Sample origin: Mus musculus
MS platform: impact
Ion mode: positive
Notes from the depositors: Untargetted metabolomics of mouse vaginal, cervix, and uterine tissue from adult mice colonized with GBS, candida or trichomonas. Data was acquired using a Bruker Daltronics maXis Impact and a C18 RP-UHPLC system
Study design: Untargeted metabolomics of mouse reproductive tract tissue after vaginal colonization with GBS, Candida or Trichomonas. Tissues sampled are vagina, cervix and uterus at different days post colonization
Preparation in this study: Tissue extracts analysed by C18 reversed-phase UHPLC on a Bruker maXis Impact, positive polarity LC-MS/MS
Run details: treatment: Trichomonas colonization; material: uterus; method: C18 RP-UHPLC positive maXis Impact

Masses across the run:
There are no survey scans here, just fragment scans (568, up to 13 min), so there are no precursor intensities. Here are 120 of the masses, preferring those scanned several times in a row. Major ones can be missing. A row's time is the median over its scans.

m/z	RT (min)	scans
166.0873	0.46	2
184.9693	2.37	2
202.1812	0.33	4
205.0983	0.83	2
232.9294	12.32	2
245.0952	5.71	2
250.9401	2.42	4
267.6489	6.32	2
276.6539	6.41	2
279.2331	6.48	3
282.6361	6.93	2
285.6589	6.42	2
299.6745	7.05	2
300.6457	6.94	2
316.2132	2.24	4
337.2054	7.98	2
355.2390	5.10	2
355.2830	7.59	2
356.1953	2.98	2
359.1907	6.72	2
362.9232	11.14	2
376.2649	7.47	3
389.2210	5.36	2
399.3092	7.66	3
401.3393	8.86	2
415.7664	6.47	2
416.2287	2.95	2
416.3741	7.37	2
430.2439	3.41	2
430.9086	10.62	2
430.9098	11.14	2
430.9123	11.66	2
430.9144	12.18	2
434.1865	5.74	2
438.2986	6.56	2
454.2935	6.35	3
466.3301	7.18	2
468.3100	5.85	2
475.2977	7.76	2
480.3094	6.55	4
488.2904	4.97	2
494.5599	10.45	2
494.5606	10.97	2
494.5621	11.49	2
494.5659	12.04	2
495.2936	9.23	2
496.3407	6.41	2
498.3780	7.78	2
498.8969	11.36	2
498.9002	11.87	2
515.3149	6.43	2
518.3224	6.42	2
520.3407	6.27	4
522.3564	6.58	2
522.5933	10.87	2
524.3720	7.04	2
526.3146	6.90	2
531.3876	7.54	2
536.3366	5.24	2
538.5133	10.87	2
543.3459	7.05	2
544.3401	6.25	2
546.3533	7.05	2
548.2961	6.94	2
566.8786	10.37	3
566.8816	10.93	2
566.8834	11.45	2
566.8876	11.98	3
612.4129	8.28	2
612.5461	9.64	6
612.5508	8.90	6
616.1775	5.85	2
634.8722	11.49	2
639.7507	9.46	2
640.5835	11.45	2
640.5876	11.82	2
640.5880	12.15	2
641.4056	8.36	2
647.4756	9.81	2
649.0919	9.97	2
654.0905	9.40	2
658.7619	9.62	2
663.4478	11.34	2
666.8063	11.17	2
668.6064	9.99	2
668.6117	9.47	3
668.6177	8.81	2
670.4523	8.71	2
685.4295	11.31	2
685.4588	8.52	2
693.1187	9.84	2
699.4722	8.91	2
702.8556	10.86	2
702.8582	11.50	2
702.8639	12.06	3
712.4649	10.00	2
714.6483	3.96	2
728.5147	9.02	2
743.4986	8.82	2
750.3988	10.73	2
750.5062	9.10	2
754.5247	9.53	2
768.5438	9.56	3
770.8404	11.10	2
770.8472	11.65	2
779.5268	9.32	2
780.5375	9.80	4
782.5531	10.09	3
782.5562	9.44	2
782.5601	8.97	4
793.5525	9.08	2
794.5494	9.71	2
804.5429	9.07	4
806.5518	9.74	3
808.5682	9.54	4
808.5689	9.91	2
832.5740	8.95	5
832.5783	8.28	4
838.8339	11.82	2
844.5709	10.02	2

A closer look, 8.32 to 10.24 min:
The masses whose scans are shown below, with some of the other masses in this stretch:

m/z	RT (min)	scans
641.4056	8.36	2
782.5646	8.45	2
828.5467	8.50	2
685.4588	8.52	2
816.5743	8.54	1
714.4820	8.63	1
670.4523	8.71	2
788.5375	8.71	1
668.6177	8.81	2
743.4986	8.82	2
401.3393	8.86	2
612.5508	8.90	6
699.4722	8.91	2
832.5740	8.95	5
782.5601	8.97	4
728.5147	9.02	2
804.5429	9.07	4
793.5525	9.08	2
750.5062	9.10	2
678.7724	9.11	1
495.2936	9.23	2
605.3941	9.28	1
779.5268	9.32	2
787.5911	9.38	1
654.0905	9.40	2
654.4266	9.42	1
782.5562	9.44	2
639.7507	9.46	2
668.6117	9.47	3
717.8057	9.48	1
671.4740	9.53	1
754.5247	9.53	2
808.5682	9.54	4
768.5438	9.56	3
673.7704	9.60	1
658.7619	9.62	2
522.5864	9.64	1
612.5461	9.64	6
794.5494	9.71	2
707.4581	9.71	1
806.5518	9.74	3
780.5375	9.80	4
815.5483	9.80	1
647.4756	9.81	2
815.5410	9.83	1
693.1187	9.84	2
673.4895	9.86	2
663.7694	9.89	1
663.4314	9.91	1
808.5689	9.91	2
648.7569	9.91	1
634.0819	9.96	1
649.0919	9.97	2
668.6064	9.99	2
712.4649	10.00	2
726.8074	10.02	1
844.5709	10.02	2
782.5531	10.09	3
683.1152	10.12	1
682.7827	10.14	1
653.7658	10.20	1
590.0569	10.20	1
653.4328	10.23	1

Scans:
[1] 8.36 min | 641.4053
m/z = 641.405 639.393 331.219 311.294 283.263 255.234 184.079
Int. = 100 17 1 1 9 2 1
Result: Tentative composition C36H58NaO8+. This scan alone may not settle the call.

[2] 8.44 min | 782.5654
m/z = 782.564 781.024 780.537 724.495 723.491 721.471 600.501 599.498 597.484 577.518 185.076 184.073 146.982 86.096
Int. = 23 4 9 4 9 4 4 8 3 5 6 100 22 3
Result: Tentative composition C44H81NO8P+. (p = 0.70). Class: Glycerophospholipids.
Fragment ions:
- 184.073 C5H15NO4P+
- 782.564 C44H81NO8P+ (precursor)

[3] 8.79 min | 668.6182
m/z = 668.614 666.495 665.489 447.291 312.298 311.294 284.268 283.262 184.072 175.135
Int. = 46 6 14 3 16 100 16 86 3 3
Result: The ion is C41H82NO5+. This scan alone may not settle the call.

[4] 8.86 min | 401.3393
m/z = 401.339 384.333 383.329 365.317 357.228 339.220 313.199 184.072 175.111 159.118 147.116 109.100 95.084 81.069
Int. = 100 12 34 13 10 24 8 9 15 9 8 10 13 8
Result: Mass differences fit H2O to 383.329. By mass alone: 159.118 C12H15+.

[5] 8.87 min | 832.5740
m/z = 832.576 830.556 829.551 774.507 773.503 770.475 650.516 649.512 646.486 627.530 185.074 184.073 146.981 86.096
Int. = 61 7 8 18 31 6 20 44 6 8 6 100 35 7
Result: Tentative composition C46H82NNaO8P+. What was isolated is the M+2 isotope of that ion. (p = 0.73)

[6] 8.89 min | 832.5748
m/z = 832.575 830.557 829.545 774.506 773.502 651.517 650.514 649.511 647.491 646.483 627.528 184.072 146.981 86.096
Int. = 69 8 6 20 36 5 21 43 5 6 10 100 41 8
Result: Tentative composition C46H82NNaO8P+. What was isolated is the M+2 isotope of that ion.

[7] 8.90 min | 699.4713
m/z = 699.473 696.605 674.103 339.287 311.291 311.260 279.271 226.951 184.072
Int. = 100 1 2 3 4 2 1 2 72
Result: Tentative composition C37H68N2O8P+. This scan alone may not settle the call.

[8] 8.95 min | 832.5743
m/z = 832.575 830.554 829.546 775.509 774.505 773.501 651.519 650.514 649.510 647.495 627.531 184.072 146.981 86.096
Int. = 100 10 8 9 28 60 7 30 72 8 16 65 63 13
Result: Tentative composition C46H82NNaO8P+. What was isolated is the M+2 isotope of that ion. (p = 0.77)

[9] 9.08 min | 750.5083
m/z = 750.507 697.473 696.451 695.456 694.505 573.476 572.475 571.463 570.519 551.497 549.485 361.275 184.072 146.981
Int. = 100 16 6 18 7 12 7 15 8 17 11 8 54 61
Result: Tentative composition C42H73NO8P+.

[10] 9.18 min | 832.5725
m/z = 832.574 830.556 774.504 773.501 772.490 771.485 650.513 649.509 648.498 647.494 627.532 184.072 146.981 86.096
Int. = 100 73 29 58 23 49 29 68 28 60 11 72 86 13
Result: Tentative composition C46H82NNaO8P+. What was isolated is the M+2 isotope of that ion. (p = 0.53)

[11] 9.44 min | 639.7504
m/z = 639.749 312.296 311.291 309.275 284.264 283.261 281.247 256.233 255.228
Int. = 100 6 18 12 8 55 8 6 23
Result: Reads as inorganic or metal-containing ion. This scan alone may not settle the call. (p = 0.78)

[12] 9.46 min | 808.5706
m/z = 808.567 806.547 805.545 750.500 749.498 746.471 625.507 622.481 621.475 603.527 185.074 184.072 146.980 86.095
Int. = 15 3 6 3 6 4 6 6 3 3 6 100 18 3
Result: Tentative composition C42H83NO11P+. The call may need more than this one scan.

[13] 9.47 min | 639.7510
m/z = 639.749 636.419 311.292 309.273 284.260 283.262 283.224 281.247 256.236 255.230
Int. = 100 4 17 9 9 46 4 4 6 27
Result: Reads as inorganic or metal-containing ion. This scan alone may not settle the call. (p = 0.78)

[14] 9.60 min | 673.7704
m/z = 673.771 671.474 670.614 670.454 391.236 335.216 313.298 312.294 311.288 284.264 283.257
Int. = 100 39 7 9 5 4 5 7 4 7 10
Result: Reads as inorganic or metal-containing ion. This scan alone may not settle the call. (p = 0.56)

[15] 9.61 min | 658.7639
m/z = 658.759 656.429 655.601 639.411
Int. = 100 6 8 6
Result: Reads as inorganic or metal-containing ion. This scan alone may not settle the call. (p = 0.64)

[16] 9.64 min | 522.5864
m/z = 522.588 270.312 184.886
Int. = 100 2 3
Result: Reads as inorganic or metal-containing ion. This scan alone may not settle the call. (p = 0.51)

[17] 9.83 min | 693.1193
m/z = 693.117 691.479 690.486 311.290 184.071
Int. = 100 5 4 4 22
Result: Reads as inorganic or metal-containing ion. This scan alone may not settle the call. (p = 0.78)

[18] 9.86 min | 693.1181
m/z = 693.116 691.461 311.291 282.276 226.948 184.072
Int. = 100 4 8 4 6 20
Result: Reads as inorganic or metal-containing ion. This scan alone may not settle the call. (p = 0.77)

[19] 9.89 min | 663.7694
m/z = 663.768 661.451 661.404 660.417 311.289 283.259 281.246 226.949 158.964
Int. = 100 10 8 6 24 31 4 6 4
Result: Reads as inorganic or metal-containing ion. This scan alone may not settle the call. (p = 0.77)

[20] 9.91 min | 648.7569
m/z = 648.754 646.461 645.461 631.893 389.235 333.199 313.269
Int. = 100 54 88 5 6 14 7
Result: Reads as inorganic or metal-containing ion. This scan alone may not settle the call. (p = 0.74)

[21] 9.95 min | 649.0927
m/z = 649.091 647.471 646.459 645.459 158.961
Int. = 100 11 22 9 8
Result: Reads as inorganic or metal-containing ion. This scan alone may not settle the call. (p = 0.78)

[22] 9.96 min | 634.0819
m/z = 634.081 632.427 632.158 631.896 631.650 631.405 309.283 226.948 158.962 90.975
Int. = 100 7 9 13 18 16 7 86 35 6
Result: Reads as inorganic or metal-containing ion. (p = 0.80)

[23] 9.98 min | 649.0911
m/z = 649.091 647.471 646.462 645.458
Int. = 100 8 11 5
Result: Reads as inorganic or metal-containing ion. This scan alone may not settle the call. (p = 0.71)

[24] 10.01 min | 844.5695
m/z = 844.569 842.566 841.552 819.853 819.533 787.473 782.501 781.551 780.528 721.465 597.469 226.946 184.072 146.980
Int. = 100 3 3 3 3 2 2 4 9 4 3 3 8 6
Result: Tentative composition C45H83NO11P+. This scan alone may not settle the call.

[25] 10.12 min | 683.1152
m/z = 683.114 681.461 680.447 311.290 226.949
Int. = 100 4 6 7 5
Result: Reads as inorganic or metal-containing ion. This scan alone may not settle the call. (p = 0.78)

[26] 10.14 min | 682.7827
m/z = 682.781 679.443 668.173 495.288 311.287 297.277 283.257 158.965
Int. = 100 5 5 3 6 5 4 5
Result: Reads as inorganic or metal-containing ion. This scan alone may not settle the call. (p = 0.78)

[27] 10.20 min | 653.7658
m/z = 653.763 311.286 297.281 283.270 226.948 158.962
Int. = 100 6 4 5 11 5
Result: Reads as inorganic or metal-containing ion. This scan alone may not settle the call. (p = 0.78)

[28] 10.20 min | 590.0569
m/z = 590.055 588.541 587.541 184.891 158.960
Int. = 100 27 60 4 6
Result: Reads as inorganic or metal-containing ion. (p = 0.80)

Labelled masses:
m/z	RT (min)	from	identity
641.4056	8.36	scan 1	tentatively C36H58NaO8+
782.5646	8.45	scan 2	tentatively C44H81NO8P+
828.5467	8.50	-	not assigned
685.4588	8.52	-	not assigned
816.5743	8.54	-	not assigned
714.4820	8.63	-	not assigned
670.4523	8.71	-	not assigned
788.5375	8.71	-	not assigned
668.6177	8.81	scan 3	probably C41H82NO5+
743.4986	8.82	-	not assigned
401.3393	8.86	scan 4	not assigned
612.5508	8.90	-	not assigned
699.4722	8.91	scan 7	tentatively C37H68N2O8P+
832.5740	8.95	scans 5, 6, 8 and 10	perhaps an isotope peak of C46H82NNaO8P+
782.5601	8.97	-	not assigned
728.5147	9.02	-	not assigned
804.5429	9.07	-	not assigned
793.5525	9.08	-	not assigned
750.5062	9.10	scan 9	tentatively C42H73NO8P+
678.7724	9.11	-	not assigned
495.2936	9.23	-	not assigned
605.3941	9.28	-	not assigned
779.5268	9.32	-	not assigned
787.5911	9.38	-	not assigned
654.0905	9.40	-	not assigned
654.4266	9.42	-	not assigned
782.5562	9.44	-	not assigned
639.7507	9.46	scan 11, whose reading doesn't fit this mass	not assigned
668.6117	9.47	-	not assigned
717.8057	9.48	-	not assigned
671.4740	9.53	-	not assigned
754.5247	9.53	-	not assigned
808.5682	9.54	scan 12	tentatively C42H83NO11P+
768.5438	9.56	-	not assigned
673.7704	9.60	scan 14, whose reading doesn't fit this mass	not assigned
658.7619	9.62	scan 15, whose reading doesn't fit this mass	not assigned
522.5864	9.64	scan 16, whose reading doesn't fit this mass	not assigned
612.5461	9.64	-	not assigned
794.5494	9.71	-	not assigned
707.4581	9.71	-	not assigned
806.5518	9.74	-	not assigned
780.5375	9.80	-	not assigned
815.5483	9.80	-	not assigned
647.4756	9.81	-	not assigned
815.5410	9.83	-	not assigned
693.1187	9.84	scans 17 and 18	probably an inorganic or metal-containing ion
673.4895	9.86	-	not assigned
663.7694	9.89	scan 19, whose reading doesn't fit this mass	not assigned
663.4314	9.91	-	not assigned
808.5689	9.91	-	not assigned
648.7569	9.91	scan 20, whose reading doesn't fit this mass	not assigned
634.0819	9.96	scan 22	probably an inorganic or metal-containing ion
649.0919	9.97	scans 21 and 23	probably an inorganic or metal-containing ion
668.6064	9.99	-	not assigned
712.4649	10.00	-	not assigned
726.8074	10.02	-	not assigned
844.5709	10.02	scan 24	tentatively C45H83NO11P+
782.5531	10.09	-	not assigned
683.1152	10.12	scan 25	probably an inorganic or metal-containing ion
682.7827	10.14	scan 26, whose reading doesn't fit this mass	not assigned
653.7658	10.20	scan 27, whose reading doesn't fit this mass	not assigned
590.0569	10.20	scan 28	probably an inorganic or metal-containing ion
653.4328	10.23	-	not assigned